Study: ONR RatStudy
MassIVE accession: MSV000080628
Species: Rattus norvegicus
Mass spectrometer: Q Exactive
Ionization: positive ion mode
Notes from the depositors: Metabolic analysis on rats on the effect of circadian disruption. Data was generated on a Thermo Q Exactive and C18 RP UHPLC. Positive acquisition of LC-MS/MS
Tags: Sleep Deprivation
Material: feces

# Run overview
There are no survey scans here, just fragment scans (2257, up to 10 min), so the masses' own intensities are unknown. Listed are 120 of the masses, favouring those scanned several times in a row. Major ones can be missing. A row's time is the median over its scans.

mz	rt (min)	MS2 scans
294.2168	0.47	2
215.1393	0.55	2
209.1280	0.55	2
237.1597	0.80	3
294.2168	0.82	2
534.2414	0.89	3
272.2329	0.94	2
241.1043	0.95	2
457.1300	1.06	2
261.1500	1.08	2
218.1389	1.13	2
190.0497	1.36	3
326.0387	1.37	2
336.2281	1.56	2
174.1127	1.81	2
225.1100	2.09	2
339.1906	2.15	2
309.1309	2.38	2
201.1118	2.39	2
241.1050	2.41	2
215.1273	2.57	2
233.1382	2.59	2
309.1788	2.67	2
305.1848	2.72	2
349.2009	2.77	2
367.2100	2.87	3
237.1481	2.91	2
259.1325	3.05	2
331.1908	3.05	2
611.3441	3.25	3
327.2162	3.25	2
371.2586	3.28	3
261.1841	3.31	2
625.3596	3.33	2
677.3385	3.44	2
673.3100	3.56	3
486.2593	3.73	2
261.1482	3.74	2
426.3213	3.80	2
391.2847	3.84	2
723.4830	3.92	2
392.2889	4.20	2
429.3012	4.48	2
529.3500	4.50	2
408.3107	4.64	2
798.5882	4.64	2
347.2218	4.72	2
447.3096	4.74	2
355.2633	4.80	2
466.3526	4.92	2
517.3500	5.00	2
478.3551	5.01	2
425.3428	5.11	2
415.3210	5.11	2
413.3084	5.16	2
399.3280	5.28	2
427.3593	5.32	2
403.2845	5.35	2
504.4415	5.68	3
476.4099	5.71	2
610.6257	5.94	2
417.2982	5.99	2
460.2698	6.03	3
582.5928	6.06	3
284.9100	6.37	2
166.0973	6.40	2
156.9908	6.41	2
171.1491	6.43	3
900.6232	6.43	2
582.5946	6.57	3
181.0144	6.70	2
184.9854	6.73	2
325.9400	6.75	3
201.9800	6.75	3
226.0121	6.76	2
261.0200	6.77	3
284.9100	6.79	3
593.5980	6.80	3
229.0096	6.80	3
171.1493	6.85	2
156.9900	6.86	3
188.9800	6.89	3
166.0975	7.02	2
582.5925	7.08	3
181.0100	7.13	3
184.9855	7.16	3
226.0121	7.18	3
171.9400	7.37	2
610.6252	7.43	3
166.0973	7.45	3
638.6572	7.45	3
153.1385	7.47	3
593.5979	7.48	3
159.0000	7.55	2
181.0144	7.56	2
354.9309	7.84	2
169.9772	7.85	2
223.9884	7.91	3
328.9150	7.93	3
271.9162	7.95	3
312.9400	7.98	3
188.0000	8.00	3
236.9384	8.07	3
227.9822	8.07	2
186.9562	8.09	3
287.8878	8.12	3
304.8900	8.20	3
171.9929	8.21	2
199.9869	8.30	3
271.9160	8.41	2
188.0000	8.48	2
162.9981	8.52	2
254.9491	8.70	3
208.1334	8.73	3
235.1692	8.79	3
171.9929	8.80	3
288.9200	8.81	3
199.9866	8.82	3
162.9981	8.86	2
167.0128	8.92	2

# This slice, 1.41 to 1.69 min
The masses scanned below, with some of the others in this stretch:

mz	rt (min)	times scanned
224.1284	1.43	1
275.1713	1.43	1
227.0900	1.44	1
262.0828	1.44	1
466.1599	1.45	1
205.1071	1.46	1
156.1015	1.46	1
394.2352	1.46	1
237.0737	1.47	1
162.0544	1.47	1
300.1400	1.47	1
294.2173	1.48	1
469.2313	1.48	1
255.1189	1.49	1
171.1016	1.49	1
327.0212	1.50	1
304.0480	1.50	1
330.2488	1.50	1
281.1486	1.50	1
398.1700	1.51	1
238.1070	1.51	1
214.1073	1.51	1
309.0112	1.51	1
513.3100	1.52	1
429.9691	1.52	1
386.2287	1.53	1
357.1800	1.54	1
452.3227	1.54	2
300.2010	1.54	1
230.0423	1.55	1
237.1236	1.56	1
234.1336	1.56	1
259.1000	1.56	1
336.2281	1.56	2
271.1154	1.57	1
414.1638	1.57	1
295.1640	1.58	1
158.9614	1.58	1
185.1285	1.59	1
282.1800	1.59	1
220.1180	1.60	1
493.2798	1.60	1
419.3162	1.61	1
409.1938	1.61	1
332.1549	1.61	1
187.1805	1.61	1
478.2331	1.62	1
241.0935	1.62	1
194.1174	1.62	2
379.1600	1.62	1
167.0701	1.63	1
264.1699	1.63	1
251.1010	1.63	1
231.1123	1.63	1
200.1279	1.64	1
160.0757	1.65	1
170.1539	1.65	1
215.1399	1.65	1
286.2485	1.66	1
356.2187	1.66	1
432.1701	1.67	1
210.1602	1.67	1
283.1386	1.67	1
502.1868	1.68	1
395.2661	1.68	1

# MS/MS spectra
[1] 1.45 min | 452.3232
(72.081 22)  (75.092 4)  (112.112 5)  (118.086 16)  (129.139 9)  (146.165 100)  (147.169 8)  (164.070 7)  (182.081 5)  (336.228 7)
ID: Low-mass fragments fit 146.165 C7H20N3+, 129.139 C7H17N2+, 118.086 C5H12NO2+, 72.081 C4H10N+. Tentative formulas, best first: C23H42N5O4+, score 0.09. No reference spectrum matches.

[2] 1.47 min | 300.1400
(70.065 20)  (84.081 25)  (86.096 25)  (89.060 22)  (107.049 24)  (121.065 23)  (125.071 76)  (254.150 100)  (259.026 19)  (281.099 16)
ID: Low-mass fragments fit 89.060 C4H9O2+, 86.096 C5H12N+, 84.081 C5H10N+, 70.065 C4H8N+. Possible markers: 89.060 (polyethylene glycol unit), 86.096 (leucine or isoleucine immonium), 84.081 (lysine or pipecolate immonium). Formula: undetermined. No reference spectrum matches.

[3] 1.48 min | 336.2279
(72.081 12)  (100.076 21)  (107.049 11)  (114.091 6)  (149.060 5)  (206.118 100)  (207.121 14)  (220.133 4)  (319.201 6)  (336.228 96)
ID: Likely formula C18H29N3O3 ([M+H]+, ion C18H30N3O3+). Estimated probability 0.97. Likely class: Phenols.
Annotated peaks:
336.228 C18H30N3O3+ (precursor)
319.201 C18H27N2O3+ (loss of NH3)
206.118 C12H16NO2+
149.060 C9H9O2+
114.091 C6H12NO+
107.049 C7H7O+
100.076 C5H10NO+
72.081 C4H10N+
Candidates for C18H29N3O3 [M+H]+, with the chance of each:
CC(=O)NCCCCNCCCNC(=O)CCc1ccc(O)cc1 (in silico) (22%)
something else (78%)

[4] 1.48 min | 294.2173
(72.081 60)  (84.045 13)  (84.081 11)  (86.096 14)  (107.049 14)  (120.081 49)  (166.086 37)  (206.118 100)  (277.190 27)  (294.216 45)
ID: Level 4: C16H27N3O2 | [M+H]+.
Annotated peaks:
294.216 C16H28N3O2+ (precursor)
277.190 C16H25N2O2+ (loss of NH3)
206.118 C12H16NO2+ (loss of C4H12N2)
166.086 C9H12NO2+
120.081 C8H10N+
107.049 C7H7O+
86.096 C5H12N+
84.081 C5H10N+
84.045 C4H6NO+
72.081 C4H10N+

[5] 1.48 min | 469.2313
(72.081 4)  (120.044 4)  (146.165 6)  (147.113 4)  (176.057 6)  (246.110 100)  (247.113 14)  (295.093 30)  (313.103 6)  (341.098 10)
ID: Likely formula C12H17NO3 ([2M+Na]+, ion C24H34N2NaO6+). Estimated probability 0.90. Likely class: Phenols. Another ion of the same compound would help confirm this.
Annotated peaks:
341.098 C17H18NaO6+
313.103 C16H18NaO5+
246.110 C12H17NNaO3+
147.113 C6H15N2O2+
120.044 C7H6NO+

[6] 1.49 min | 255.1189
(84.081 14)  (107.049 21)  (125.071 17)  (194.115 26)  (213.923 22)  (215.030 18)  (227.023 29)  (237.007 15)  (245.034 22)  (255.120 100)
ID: Formula: undetermined. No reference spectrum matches.

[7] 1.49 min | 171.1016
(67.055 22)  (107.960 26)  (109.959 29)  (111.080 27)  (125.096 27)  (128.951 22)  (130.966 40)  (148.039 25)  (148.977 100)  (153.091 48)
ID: Ion formula C9H15O3+; adduct and structure open. Much of the strong signal is not assigned to this ion.

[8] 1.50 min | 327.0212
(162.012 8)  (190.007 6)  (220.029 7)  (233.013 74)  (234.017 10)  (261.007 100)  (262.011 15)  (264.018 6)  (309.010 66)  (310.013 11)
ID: Tentatively Hirudonucleodisulfide b, CSc1c(C(O)CO)sc2nc3[nH]c(=O)[nH]c(=O)c3nc12 (C11H10N4O4S2, [M+H]+). Estimated probability 0.67. Likely class: Pteridines and derivatives.
Annotated peaks:
309.010 C11H9N4O3S2+ (loss of H2O)
233.013 C9H5N4O2S+ (loss of C2H6O2S)
162.012 C7H4N3S+
Candidates for C11H10N4O4S2 [M+H]+, with the chance of each:
Hirudonucleodisulfide b, CSc1c(C(O)CO)sc2nc3[nH]c(=O)[nH]c(=O)c3nc12 (67%)
something else (33%)

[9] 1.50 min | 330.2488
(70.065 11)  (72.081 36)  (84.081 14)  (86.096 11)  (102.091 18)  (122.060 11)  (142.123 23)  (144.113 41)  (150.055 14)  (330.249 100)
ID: Ion formula probably C15H32N5O3+. Estimated probability 0.75.
Annotated peaks:
330.249 C15H32N5O3+ (precursor)
150.055 C8H8NO2+
144.113 C6H14N3O+
142.123 C8H16NO+
122.060 C7H8NO+
102.091 C5H12NO+
86.096 C5H12N+
84.081 C5H10N+
72.081 C4H10N+
70.065 C4H8N+

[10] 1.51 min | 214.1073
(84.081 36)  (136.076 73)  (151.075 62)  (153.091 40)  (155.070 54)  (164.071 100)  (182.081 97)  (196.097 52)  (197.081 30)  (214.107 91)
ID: Likely formula C10H15NO4 ([M+H]+, ion C10H16NO4+). Estimated probability 0.90.
Annotated peaks:
214.107 C10H16NO4+ (precursor)
197.081 C10H13O4+ (loss of NH3)
196.097 C10H14NO3+ (loss of H2O)
182.081 C9H12NO3+ (loss of CH4O)
164.071 C9H10NO2+
155.070 C8H11O3+ (loss of C2H5NO)
153.091 C9H13O2+ (loss of CH3NO2)
151.075 C9H11O2+ (loss of CH5NO2)
136.076 C8H10NO+ (loss of C2H6O3)
84.081 C5H10N+

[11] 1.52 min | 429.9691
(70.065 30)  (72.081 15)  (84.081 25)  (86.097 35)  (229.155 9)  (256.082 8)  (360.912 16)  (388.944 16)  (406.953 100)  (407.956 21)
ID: Low-mass fragments fit 86.097 C5H12N+, 84.081 C5H10N+, 72.081 C4H10N+, 70.065 C4H8N+. Possible markers: 86.097 (leucine or isoleucine immonium), 84.081 (lysine or pipecolate immonium), 70.065 (proline immonium). Formula: undetermined. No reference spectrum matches.

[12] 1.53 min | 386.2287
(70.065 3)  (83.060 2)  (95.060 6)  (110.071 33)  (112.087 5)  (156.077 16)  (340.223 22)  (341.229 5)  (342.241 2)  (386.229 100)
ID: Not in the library, but it fragments like a known compound (CCCCCC(C)NC(Cc1cnc[nH]1)C(=O)O) offset by +132.0423 = +C5H8O4. So [M+H]+ of C18H31N3O6. The scaffold is a hypothesis.
Annotated peaks:
386.229 C18H32N3O6+ (precursor)
342.241 C17H32N3O4+ (loss of CO2)
340.223 C17H30N3O4+ (loss of CH2O2)
156.077 C6H10N3O2+
112.087 C5H10N3+
110.071 C5H8N3+
95.060 C5H7N2+
83.060 C4H7N2+

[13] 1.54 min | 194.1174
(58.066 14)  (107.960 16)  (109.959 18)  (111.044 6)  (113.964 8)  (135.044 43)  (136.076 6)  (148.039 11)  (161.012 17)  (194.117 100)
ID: Likely formula C11H15NO2 ([M+H]+, ion C11H16NO2+).

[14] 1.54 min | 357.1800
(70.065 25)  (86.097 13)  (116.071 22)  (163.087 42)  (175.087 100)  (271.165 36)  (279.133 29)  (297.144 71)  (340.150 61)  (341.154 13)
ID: Losses from the precursor: C6H6 to 279.133. Low-mass fragments fit 116.071 C5H10NO2+, 86.097 C5H12N+, 70.065 C4H8N+. Possible markers: 70.065 (proline immonium). Formula: undetermined. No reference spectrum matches.

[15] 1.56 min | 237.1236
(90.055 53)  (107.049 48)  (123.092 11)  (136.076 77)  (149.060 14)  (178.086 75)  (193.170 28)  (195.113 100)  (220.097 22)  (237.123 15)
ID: Ion formula C12H17N2O3+; adduct and structure open. A better scan would help confirm this. Estimated probability 0.94.
Annotated peaks:
237.123 C12H17N2O3+ (precursor)
220.097 C12H14NO3+ (loss of NH3)
195.113 C10H15N2O2+ (loss of C2H2O)
178.086 C10H12NO2+ (loss of C2H5NO)
149.060 C9H9O2+ (loss of C3H8N2O)
136.076 C8H10NO+
123.092 C7H11N2+
107.049 C7H7O+
90.055 C3H8NO2+

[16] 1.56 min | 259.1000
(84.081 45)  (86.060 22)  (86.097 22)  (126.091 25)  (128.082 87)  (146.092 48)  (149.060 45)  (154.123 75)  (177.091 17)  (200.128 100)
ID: Formula: undetermined. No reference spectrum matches.

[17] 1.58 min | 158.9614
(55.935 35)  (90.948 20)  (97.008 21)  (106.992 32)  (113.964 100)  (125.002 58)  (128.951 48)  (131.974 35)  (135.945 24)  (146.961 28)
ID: Likely salt cluster ion. Estimated probability 0.80.

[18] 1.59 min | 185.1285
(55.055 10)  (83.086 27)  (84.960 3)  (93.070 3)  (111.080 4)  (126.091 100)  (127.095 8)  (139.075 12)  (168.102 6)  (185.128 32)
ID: Ion formula C9H17N2O2+; adduct and structure open. Estimated probability 0.94.
Annotated peaks:
185.128 C9H17N2O2+ (precursor)
168.102 C9H14NO2+ (loss of NH3)
139.075 C8H11O2+ (loss of CH6N2)
126.091 C7H12NO+ (loss of C2H5NO)
111.080 C7H11O+ (loss of C2H6N2O)
83.086 C6H11+
55.055 C4H7+

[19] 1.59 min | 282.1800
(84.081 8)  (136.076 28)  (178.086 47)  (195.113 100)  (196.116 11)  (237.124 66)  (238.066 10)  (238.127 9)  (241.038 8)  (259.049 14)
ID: Likely formula C14H20N2O3 ([M+NH4]+, ion C14H24N3O3+). Estimated probability 0.91.
Annotated peaks:
237.124 C12H17N2O3+ (loss of C2H7N)
195.113 C10H15N2O2+ (loss of C4H9NO)
178.086 C10H12NO2+
136.076 C8H10NO+
84.081 C5H10N+

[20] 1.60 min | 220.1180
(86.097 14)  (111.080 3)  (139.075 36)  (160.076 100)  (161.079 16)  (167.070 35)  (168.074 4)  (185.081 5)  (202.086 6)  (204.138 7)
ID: Ion formula C9H18NO5+; adduct and structure open. A better scan would help confirm this. Much of the strong signal is not assigned to this ion.

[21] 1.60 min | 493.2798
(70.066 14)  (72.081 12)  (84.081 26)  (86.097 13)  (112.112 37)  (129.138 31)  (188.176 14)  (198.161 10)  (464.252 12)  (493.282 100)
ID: Tentatively O=C1C2c3cc(ccc3OC2c2ccc(O)cc2)C2CC(O)=NCCCN1CCCCNCCCN2 or a related isomer (C28H36N4O4, [M+H]+). Estimated probability 0.52. Likely class: 2-arylbenzofuran flavonoids.
Annotated peaks:
493.282 C28H37N4O4+ (precursor)
464.252 C27H34N3O4+ (loss of CH3N)
198.161 C10H20N3O+
188.176 C9H22N3O+
129.138 C7H17N2+
112.112 C7H14N+
86.097 C5H12N+
84.081 C5H10N+
72.081 C4H10N+
70.066 C4H8N+
Candidates for C28H36N4O4 [M+H]+, with the chance of each:
O=C1C2c3cc(ccc3OC2c2ccc(O)cc2)C2CC(O)=NCCCN1CCCCNCCCN2 (36%)
O=C1CC2NCCCNCCCCN(CCCN1)C(=O)C1c3c(cccc32)OC1c1ccc(O)cc1 (12%)
O=C1CC2NCCCNCCCCN(CCCN1)C(=O)C=Cc1ccc(O)c(c1)Oc1ccc2cc1 (9%)
O=C1CC2NCCCCNCCCN(CCCN1)C(=O)C1c3cc2ccc3OC1c1ccc(O)cc1 (6%)
something else (37%)

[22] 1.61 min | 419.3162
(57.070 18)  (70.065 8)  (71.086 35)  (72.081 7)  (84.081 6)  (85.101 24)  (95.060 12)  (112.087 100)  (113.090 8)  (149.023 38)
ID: Likely formula C26H42O4 ([M+H]+, ion C26H43O4+). Estimated probability 0.75.
Annotated peaks:
149.023 C8H5O3+
85.101 C6H13+
71.086 C5H11+
57.070 C4H9+
Candidates for C26H42O4 [M+H]+, with the chance of each:
Diisononyl phthalate, CC(C)CCCCCCOC(=O)c1ccccc1C(=O)OCCCCCCC(C)C (20%)
Maxacalcitol, C=C1C(=CC=C2CCCC3(C)C2CCC3C(C)OCCC(C)(C)O)CC(O)CC1O (7%)
Dinonyl phthalate, CCCCCCCCCOC(=O)c1ccccc1C(=O)OCCCCCCCCC (6%)
Octyl decyl phthalate, CCCCCCCCCCOC(=O)c1ccccc1C(=O)OCCCCCCCC (6%)
CC(C)CCCCCCCOC(=O)c1ccccc1C(=O)OCCCCCC(C)C (3%)
something else (58%)

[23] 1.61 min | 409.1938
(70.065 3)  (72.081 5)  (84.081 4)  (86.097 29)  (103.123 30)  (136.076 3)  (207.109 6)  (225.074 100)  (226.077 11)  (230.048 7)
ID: Low-mass fragments fit 103.123 C5H15N2+, 86.097 C5H12N+, 72.081 C4H10N+. Possible markers: 86.097 (leucine or isoleucine immonium). Formula: undetermined. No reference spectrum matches.

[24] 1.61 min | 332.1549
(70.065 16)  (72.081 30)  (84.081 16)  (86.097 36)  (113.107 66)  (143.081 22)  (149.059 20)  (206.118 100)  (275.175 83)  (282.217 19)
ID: Low-mass fragments fit 143.081 C6H11N2O2+, 113.107 C6H13N2+, 86.097 C5H12N+, 84.081 C5H10N+, 72.081 C4H10N+, 70.065 C4H8N+. Possible markers: 86.097 (leucine or isoleucine immonium), 84.081 (lysine or pipecolate immonium), 70.065 (proline immonium). Formula: undetermined. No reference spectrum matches.

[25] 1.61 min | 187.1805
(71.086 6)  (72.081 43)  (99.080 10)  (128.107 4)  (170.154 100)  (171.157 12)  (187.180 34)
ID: [M+H]+, C10H22N2O, CCCCCC(=O)NCCCCN, putrescine-C6:0 [level 2] Regioisomers cannot be ruled out by MS2.
Annotated peaks:
187.180 C10H23N2O+ (precursor)
170.154 C10H20NO+ (loss of NH3)
128.107 C7H14NO+ (loss of C3H9N)
99.080 C6H11O+ (loss of C4H12N2)
72.081 C4H10N+
71.086 C5H11+

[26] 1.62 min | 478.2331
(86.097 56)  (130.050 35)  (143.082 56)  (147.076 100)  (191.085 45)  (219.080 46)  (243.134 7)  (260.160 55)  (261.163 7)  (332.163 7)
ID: Likely formula C19H35N5O7S ([M+H]+, ion C19H36N5O7S+). Estimated probability 0.98. Likely class: Polypeptides.
Annotated peaks:
332.163 C14H26N3O4S+
260.160 C11H22N3O4+
243.134 C11H19N2O4+
147.076 C5H11N2O3+
143.082 C6H11N2O2+
130.050 C5H8NO3+
86.097 C5H12N+

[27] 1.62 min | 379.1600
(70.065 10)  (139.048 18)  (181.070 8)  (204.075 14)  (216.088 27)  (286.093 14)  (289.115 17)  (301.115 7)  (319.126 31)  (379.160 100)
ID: Losses from the precursor: C6H6 to 301.115. Low-mass fragments fit 70.065 C4H8N+. Possible markers: 70.065 (proline immonium). Formula: undetermined. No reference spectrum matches.

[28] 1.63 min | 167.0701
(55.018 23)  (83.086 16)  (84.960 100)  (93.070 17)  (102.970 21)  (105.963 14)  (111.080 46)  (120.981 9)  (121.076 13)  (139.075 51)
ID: Ion formula C9H11O3+; adduct and structure open. Estimated probability 0.99.
Annotated peaks:
139.075 C8H11O2+ (loss of CO)
111.080 C7H11O+ (loss of C2O2)
93.070 C7H9+ (loss of C2H2O3)
83.086 C6H11+ (loss of C3O3)
55.018 C3H3O+

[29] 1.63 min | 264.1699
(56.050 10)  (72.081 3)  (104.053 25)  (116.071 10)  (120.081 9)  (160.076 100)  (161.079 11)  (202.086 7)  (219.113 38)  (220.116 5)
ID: Ion formula probably C14H22N3O2+. Estimated probability 0.84.
Annotated peaks:
219.113 C12H15N2O2+ (loss of C2H7N)
160.076 C10H10NO+
120.081 C8H10N+
116.071 C5H10NO2+
56.050 C3H6N+
Candidates for C14H18N2O2 [M+NH4]+, with the chance of each:
4-AcO-DMT, CC(=O)Oc1cccc2[nH]cc(CCN(C)C)c12 (6%)
N-[2-(5-hydroxy-1H-indol-3-yl)ethyl]-2-methylpropanamide, CC(C)C(=O)NCCc1c[nH]c2ccc(O)cc12 (4%)
something else (90%)

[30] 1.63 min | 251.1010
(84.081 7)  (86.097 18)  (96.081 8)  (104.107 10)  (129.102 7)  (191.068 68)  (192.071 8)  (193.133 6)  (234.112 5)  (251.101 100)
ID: Low-mass fragments fit 104.107 C5H14NO+, 96.081 C6H10N+, 86.097 C5H12N+, 84.081 C5H10N+. Possible markers: 86.097 (leucine or isoleucine immonium). Formula: undetermined. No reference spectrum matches.

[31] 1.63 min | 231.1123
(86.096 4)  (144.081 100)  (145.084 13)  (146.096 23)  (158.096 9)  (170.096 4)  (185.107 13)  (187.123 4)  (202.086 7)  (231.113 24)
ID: Likely formula C13H14N2O2 ([M+H]+, ion C13H15N2O2+). Estimated probability 0.92.
Annotated peaks:
231.113 C13H15N2O2+ (precursor)
202.086 C12H12NO2+ (loss of CH3N)
185.107 C12H13N2+ (loss of CH2O2)
158.096 C11H12N+ (loss of C2H3NO2)
146.096 C10H12N+ (loss of C3H3NO2)
144.081 C10H10N+ (loss of C3H5NO2)

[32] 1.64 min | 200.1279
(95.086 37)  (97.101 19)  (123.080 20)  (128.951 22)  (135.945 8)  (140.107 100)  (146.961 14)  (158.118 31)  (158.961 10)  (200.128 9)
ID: Likely formula C10H17NO3 ([M+H]+, ion C10H18NO3+). Estimated probability 0.93.
Annotated peaks:
200.128 C10H18NO3+ (precursor)
158.118 C8H16NO2+ (loss of C2H2O)
140.107 C8H14NO+ (loss of C2H4O2)
123.080 C8H11O+ (loss of C2H7NO2)
97.101 C7H13+
95.086 C7H11+

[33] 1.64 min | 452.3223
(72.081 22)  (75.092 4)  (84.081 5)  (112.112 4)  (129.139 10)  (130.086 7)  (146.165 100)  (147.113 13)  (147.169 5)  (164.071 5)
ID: Low-mass fragments fit 147.113 C6H15N2O2+, 146.165 C7H20N3+, 129.139 C7H17N2+, 72.081 C4H10N+. Tentative formulas, best first: C23H42N5O4+, score 0.09. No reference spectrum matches.

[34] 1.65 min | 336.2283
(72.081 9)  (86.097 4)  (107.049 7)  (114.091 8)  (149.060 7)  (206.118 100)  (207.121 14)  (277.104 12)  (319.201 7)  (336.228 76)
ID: Likely formula C18H29N3O3 ([M+H]+, ion C18H30N3O3+). Estimated probability 0.95. Likely class: Phenols.
Annotated peaks:
336.228 C18H30N3O3+ (precursor)
319.201 C18H27N2O3+ (loss of NH3)
206.118 C12H16NO2+
149.060 C9H9O2+
114.091 C6H12NO+
107.049 C7H7O+
72.081 C4H10N+
Candidates for C18H29N3O3 [M+H]+, with the chance of each:
CC(=O)NCCCCNCCCNC(=O)CCc1ccc(O)cc1 (in silico) (22%)
something else (78%)

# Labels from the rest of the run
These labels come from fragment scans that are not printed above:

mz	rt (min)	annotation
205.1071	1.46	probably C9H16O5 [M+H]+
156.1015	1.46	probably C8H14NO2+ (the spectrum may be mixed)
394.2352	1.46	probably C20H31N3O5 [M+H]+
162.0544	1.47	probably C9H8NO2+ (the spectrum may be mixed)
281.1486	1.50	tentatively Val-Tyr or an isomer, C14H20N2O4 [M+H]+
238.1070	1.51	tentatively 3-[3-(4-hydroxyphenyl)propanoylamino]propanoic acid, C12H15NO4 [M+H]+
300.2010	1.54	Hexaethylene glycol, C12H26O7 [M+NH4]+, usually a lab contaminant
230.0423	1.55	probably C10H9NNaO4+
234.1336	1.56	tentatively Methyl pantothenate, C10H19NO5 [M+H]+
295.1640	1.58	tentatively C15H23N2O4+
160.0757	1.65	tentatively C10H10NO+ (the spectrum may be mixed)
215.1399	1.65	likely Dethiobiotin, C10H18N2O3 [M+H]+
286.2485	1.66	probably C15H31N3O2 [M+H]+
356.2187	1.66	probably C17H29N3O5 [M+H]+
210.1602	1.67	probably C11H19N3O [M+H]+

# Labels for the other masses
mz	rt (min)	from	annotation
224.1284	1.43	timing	probably [M+H]+ of the molecule that gives 469.2313 (C12H17NO3)
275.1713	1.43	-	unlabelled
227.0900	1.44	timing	probably [M+Na]+ of the molecule that gives 205.1071 (C9H16O5)
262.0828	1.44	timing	probably [M+K]+ of the molecule that gives 469.2313 (C12H17NO3)
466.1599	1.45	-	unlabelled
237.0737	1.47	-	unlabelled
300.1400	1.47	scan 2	unlabelled
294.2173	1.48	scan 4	probably C16H27N3O2 [M+H]+
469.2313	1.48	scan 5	probably C12H17NO3 [2M+Na]+
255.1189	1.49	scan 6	unlabelled
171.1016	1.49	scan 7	probably C9H15O3+ (the spectrum may be mixed)
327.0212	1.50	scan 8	tentatively Hirudonucleodisulfide b, C11H10N4O4S2 [M+H]+
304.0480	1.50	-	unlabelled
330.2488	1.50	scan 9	tentatively C15H32N5O3+
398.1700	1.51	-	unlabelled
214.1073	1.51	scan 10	probably C10H15NO4 [M+H]+
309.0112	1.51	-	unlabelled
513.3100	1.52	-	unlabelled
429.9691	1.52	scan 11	unlabelled
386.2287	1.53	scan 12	probably C18H31N3O6 [M+H]+
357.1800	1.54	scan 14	unlabelled
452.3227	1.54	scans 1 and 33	unlabelled
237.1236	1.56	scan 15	probably C12H17N2O3+
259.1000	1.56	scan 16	unlabelled
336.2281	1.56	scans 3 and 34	probably C18H29N3O3 [M+H]+
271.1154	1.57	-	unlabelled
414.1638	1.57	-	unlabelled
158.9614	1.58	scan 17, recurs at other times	probably a salt cluster ion (perhaps background, or a peak's tail)
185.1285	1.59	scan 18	C9H17N2O2+
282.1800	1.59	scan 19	probably C14H20N2O3 [M+NH4]+
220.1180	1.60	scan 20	probably C9H18NO5+ (the spectrum may be mixed)
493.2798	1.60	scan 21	tentatively O=C1C2c3cc(ccc3OC2c2ccc(O)cc2)C2CC(O)=NCCCN1CCCCNCCCN2 or an isomer, C28H36N4O4 [M+H]+
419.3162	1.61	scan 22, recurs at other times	probably C26H42O4 [M+H]+ (perhaps background, or a peak's tail)
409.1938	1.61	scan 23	unlabelled
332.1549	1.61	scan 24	unlabelled
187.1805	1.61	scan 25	putatively putrescine-C6:0, C10H22N2O [M+H]+
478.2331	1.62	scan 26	probably C19H35N5O7S [M+H]+
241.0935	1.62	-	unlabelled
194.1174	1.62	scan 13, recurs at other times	probably C11H15NO2 [M+H]+ (perhaps background, or a peak's tail)
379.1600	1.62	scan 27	unlabelled
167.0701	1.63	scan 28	C9H11O3+
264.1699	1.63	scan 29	tentatively C14H22N3O2+
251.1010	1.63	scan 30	unlabelled
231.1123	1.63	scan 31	probably C13H14N2O2 [M+H]+
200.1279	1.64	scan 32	probably C10H17NO3 [M+H]+
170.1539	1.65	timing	probably [M+H-NH3]+ of the molecule that gives 187.1805 (putatively putrescine-C6:0)
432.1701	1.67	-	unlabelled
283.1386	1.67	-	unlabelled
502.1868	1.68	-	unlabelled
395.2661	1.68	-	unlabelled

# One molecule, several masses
- At 1.46 min, 2 masses probably come from one molecule, C9H16O5: 205.1071 [M+H]+ and 227.0900 [M+Na]+.
- At 1.48 min, 3 masses probably come from one molecule, C12H17NO3: 469.2313 [2M+Na]+, 224.1284 [M+H]+ and 262.0828 [M+K]+.
- At 1.61 min, 2 masses probably come from one molecule, putatively putrescine-C6:0 (C10H22N2O): 187.1805 [M+H]+ and 170.1539 [M+H-NH3]+.